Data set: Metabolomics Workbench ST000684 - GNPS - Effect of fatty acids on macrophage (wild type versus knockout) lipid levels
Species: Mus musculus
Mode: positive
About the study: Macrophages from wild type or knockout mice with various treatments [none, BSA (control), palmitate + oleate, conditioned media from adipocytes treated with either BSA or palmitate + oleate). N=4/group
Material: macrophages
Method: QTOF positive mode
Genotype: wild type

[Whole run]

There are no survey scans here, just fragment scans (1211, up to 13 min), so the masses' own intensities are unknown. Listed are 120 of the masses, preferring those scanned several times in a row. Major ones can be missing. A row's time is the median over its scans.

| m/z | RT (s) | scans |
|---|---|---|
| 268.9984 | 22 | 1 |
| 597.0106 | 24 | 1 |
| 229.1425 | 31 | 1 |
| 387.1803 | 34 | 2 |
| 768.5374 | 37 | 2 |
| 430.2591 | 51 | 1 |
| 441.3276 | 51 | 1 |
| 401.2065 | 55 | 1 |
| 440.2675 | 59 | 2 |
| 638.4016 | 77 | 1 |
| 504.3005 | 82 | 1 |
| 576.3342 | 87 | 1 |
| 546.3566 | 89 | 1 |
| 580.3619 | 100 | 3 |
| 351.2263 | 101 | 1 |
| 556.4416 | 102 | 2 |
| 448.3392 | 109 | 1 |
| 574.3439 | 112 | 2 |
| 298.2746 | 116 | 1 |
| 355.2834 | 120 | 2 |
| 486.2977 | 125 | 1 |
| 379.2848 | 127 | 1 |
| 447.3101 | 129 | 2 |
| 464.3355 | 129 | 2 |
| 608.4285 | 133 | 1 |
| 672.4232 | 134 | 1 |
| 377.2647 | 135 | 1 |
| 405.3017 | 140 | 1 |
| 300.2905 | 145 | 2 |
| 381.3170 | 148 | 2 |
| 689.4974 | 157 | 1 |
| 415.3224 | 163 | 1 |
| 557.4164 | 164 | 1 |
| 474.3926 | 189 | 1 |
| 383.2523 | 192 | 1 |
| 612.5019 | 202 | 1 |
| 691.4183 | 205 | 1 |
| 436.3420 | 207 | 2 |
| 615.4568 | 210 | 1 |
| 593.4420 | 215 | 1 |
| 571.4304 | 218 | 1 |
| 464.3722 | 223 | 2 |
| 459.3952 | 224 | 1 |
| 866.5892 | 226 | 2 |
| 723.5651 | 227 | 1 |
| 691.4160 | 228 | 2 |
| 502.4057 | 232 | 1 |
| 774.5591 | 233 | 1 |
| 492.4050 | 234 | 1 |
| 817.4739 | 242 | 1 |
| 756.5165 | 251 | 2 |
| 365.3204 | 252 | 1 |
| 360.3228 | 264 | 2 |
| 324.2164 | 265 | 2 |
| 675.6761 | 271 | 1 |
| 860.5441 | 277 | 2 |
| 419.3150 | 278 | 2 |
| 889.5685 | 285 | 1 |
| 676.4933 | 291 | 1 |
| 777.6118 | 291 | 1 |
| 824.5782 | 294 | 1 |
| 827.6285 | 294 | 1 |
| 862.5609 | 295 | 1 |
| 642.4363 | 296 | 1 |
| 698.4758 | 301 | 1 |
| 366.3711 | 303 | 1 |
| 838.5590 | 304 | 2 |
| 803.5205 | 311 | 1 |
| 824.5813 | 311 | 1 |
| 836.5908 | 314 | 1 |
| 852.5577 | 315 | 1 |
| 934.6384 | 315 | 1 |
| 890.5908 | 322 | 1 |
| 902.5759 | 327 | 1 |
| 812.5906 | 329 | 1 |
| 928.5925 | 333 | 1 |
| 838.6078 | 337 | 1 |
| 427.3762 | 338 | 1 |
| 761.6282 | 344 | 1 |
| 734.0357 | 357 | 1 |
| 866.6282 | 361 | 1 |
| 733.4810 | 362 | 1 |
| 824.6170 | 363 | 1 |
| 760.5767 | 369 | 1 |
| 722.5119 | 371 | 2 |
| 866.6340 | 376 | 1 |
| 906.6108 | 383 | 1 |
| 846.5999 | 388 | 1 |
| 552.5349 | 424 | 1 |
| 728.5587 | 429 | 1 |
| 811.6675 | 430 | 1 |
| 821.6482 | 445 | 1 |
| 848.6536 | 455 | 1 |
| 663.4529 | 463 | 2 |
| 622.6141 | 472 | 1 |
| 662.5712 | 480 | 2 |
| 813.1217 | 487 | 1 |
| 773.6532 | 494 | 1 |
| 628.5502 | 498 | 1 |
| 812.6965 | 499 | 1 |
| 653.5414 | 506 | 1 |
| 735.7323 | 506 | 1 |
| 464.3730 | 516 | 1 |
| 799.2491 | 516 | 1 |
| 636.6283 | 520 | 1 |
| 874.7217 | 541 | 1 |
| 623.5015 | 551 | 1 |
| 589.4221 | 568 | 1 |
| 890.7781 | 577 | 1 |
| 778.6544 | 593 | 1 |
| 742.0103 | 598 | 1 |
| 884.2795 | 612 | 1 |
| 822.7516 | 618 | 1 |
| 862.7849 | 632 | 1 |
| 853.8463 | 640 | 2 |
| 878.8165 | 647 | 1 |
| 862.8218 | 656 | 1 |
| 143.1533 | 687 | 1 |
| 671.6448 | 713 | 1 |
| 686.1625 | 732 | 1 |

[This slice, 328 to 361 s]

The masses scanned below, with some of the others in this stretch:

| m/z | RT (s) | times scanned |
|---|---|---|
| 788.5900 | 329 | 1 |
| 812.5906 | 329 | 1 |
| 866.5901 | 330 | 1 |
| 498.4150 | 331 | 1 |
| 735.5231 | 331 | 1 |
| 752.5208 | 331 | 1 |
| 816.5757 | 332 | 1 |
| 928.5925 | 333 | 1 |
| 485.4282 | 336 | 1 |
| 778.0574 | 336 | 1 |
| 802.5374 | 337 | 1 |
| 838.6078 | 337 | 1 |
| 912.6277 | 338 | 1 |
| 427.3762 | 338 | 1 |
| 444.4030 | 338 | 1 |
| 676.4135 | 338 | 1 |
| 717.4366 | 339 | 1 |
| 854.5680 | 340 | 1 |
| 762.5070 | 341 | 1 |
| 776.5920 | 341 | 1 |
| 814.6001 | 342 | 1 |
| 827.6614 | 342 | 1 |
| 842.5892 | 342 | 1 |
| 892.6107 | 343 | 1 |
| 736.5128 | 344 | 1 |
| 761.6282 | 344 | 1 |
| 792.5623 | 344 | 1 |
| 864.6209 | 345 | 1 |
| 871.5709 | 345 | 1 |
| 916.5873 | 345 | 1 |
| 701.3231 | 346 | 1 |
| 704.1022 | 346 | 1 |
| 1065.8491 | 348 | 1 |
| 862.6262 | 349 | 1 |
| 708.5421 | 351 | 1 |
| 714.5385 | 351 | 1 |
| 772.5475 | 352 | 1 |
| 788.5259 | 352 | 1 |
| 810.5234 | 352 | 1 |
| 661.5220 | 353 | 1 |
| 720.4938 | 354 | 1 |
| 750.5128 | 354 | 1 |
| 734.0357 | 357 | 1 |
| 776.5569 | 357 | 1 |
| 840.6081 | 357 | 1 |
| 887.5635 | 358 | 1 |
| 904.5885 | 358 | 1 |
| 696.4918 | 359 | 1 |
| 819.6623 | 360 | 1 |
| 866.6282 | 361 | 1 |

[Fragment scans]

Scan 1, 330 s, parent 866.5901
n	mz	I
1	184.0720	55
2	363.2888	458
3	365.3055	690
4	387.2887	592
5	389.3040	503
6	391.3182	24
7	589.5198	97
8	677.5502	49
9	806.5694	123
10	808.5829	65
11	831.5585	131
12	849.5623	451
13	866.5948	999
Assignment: Neutral losses: NH3 to 849.5623, C2H4O2 to 806.5694. No confident formula. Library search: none.

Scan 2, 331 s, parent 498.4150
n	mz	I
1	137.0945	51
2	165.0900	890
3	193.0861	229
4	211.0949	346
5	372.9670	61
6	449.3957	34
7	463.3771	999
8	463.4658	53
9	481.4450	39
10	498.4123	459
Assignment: C29H56NO5+; most likely C29H52O5 as [M+NH4]+. No structure assigned.
Annotated peaks: 165.0900 C10H13O2+ | 193.0861 C11H13O3+ | 211.0949 C11H15O4+ | 463.3771 C29H51O4+ loss of H2O + NH3 | 498.4123 precursor

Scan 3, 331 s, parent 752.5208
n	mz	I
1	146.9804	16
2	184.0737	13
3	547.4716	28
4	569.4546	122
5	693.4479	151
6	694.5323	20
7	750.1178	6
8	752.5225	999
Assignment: C40H76NNaO8P+; most likely C40H76NO8P as [M+Na]+. No structure assigned.
Annotated peaks: 693.4479 C37H67NaO8P+ loss of C3H9N | 752.5225 precursor

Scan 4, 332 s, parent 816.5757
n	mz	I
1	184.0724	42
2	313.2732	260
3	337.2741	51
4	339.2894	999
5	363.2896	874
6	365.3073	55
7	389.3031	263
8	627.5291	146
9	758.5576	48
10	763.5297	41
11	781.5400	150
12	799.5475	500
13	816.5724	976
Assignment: C44H83NO10P+; most likely C44H79O10P as [M+NH4]+. No structure assigned. Class: Glycerophospholipids.
Annotated peaks: 184.0724 C5H15NO4P+ | 313.2732 C19H37O3+ | 337.2741 C21H37O3+ | 339.2894 C21H39O3+ | 363.2896 C23H39O3+ | 389.3031 C25H41O3+ | 763.5297 C44H76O8P+ loss of 2 H2O + NH3 | 781.5400 C44H78O9P+ loss of H2O + NH3 | 799.5475 C44H80O10P+ loss of NH3 | 816.5724 precursor

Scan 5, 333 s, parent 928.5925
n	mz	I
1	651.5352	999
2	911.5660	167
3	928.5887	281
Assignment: A weak lead: PI 40:6, C49H83O13P, [M+NH4]+.
Annotated peaks: 911.5660 C49H84O13P+ loss of NH3 | 928.5887 precursor

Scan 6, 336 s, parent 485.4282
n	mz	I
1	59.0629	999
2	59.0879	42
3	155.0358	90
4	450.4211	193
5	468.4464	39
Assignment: Tentative composition C28H57N2O4+. This ion alone may not settle the call.

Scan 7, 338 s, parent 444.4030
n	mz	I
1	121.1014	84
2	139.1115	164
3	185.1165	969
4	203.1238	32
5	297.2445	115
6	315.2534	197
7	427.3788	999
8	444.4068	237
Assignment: C26H54NO4+; most likely C26H50O4 as [M+NH4]+. No structure assigned.
Annotated peaks: 121.1014 C9H13+ | 139.1115 C9H15O+ | 185.1165 C10H17O3+ | 315.2534 C18H35O4+ | 427.3788 C26H51O4+ loss of NH3 | 444.4068 precursor

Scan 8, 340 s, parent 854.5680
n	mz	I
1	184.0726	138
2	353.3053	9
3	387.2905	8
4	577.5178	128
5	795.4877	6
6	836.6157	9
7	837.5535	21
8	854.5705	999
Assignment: Tentative composition C43H85NO13P+.
Annotated peaks: 184.0726 C5H15NO4P+ | 353.3053 C22H41O3+ | 387.2905 C25H39O3+ | 577.5178 C37H69O4+ | 854.5705 precursor

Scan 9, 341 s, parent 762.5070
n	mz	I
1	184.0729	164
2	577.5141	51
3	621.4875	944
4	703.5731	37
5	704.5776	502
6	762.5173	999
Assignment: Composition C43H73NO8P+; not identified further.
Annotated peaks: 184.0729 C5H15NO4P+ | 621.4875 C41H65O4+

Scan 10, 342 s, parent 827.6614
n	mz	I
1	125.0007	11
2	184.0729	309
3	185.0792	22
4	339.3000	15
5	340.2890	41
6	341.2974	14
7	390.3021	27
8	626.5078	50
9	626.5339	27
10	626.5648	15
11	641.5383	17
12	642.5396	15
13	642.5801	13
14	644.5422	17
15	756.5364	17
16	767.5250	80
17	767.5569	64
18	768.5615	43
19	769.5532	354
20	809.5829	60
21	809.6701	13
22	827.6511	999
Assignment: Tentative composition C47H92N2O7P+.

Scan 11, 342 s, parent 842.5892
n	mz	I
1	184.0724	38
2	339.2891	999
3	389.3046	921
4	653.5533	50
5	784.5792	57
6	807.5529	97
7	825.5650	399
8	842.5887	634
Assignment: Tentative composition C46H85NO10P+.
Annotated peaks: 339.2891 C21H39O3+ | 389.3046 C25H41O3+ | 653.5533 C43H73O4+ | 807.5529 C46H80O9P+ loss of H2O + NH3 | 825.5650 C46H82O10P+ loss of NH3 | 842.5887 precursor

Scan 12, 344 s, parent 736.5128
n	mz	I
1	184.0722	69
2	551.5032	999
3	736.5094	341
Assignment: PS 32:0, C38H74NO10P, [M+H]+; phosphatidylserine by its class-specific fragments.
Annotated peaks: 551.5032 C35H67O4+ | 736.5094 precursor

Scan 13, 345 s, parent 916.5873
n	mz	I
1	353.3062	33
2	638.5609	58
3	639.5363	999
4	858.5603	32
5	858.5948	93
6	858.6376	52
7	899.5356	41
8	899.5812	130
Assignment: Fragments are those of a phosphatidylinositol. Mass fits PI 39:5, C48H83O13P, as [M+NH4]+. Sum composition; the individual chains are not resolved.
Annotated peaks: 638.5609 C39H77NO3P+ | 639.5363 C42H71O4+

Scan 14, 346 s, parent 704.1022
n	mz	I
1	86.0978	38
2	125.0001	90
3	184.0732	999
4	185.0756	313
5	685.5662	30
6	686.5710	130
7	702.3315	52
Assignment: The ion is best explained as C25H29ClF2NO18+.
Annotated peaks: 125.0001 C3H6ClO3+

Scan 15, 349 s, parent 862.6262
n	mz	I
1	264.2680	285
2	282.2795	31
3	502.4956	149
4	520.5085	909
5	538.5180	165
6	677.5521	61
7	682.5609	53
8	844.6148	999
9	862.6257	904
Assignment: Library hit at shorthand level: Hex2Cer 18:1;O2/16:0 | C46H87NO13 | [M+H]+. Double-bond positions are not determined.
Annotated peaks: 264.2680 C18H34N+ | 282.2795 C18H36NO+ | 502.4956 C34H64NO+ | 520.5085 C34H66NO2+ | 538.5180 C34H68NO3+ | 682.5609 C40H76NO7+ | 844.6148 C46H86NO12+ loss of H2O | 862.6257 precursor

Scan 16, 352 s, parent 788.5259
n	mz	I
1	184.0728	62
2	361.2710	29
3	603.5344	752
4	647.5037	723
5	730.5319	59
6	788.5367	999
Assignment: Tentative composition C45H75NO8P+. This scan alone may not settle the call.
Annotated peaks: 184.0728 C5H15NO4P+ | 603.5344 C39H71O4+ | 647.5037 C43H67O4+

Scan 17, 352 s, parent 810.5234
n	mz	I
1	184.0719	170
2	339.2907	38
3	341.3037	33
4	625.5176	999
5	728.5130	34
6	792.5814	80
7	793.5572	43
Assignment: Lipid: PS 38:5 (C44H76NO10P, [M+H]+). Sum composition; the individual chains are not resolved.

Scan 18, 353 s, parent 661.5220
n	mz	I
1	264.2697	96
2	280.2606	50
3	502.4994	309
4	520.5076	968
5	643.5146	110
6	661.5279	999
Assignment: Lipid PE-Cer 34:1;O2 (C36H73N2O6P, [M+H]+); chains and positions are not fixed.
Annotated peaks: 264.2697 C18H34N+ | 502.4994 C34H64NO+ | 520.5076 C34H66NO2+ | 643.5146 C36H72N2O5P+ loss of H2O | 661.5279 precursor

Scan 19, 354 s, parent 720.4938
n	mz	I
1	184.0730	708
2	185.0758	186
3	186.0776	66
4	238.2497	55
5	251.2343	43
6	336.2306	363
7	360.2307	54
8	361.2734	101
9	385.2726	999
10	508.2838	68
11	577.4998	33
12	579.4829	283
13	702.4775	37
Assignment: Composition C41H71NO7P+; not identified further.
Annotated peaks: 184.0730 C5H15NO4P+ | 361.2734 C23H37O3+ | 508.2838 C27H43NO6P+

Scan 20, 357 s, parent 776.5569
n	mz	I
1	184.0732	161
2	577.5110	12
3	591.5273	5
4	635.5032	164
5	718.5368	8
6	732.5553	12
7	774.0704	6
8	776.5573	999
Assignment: Tentative composition C45H79NO7P+.
Annotated peaks: 184.0732 C5H15NO4P+ | 776.5573 precursor

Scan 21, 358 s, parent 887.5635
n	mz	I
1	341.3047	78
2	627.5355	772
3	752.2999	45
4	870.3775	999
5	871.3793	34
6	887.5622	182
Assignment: Composition C47H84O13P+; not identified further. Much of the strong signal is not assigned to this ion.

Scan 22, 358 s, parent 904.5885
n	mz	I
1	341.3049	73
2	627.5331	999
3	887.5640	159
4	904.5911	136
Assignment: C47H87NO13P+; most likely C47H83O13P as [M+NH4]+. No structure assigned.
Annotated peaks: 341.3049 C21H41O3+ | 627.5331 C41H71O4+ | 887.5640 C47H84O13P+ loss of NH3 | 904.5911 precursor

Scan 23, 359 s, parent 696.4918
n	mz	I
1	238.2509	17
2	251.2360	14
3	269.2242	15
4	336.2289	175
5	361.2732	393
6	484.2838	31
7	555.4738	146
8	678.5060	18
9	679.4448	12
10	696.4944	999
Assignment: A weak lead: PE O-34:5, C39H70NO7P, [M+H]+.
Annotated peaks: 336.2289 C16H35NO4P+ | 361.2732 C23H37O3+ | 484.2838 C25H43NO6P+ | 555.4738 C37H63O3+ | 696.4944 precursor

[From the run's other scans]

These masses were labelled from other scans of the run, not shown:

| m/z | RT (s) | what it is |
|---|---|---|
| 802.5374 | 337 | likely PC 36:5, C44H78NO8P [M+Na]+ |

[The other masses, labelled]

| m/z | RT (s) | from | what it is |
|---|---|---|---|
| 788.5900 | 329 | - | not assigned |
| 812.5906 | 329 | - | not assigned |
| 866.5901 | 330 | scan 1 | not assigned |
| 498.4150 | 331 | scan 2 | probably C29H52O5 [M+NH4]+ |
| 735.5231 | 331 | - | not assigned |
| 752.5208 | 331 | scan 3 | probably C40H76NO8P [M+Na]+ |
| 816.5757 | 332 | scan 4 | probably C44H79O10P [M+NH4]+ |
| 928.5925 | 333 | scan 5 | tentatively PI 40:6, C49H83O13P [M+NH4]+ |
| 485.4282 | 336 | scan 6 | tentatively C28H57N2O4+ |
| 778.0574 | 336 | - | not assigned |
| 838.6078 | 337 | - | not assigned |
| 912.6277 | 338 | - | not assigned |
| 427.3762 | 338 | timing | probably [M+H]+ of the molecule that gives 444.4030 (C26H50O4) |
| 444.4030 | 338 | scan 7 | probably C26H50O4 [M+NH4]+ |
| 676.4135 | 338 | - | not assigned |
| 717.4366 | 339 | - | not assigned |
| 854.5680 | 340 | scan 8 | tentatively C43H85NO13P+ |
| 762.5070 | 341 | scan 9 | C43H73NO8P+ |
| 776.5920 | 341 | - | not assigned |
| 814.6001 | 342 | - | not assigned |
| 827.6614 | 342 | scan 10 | tentatively C47H92N2O7P+ |
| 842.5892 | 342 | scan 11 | tentatively C46H85NO10P+ |
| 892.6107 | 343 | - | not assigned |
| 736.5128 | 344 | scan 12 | PS 32:0, C38H74NO10P [M+H]+ |
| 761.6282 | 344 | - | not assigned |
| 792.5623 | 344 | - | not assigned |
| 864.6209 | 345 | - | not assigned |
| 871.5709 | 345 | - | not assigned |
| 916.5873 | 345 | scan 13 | PI 39:5, C48H83O13P [M+NH4]+ |
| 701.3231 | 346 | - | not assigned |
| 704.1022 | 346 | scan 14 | C25H29ClF2NO18+ |
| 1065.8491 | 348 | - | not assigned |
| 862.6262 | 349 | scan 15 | putatively Hex2Cer 18:1;O2/16:0, C46H87NO13 [M+H]+ |
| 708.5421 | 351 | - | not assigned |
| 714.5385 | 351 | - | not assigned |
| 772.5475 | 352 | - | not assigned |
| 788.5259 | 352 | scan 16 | tentatively C45H75NO8P+ |
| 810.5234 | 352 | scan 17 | PS 38:5, C44H76NO10P [M+H]+ |
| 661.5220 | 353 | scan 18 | PE-Cer 34:1;O2, C36H73N2O6P [M+H]+ |
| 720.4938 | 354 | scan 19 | C41H71NO7P+ |
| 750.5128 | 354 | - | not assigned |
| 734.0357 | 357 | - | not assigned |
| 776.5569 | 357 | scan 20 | tentatively C45H79NO7P+ |
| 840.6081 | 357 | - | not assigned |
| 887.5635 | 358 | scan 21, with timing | probably [M+H]+ of the molecule that gives 904.5885 (C47H83O13P) |
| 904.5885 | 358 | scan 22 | probably C47H83O13P [M+NH4]+ |
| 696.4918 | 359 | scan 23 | tentatively PE O-34:5, C39H70NO7P [M+H]+ |
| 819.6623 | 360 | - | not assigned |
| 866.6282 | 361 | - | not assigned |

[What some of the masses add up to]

- At 338 s, 2 masses probably come from one molecule, C26H50O4: 444.4030 [M+NH4]+ and 427.3762 [M+H]+.
- At 358 s, 2 masses probably come from one molecule, C47H83O13P: 904.5885 [M+NH4]+ and 887.5635 [M+H]+.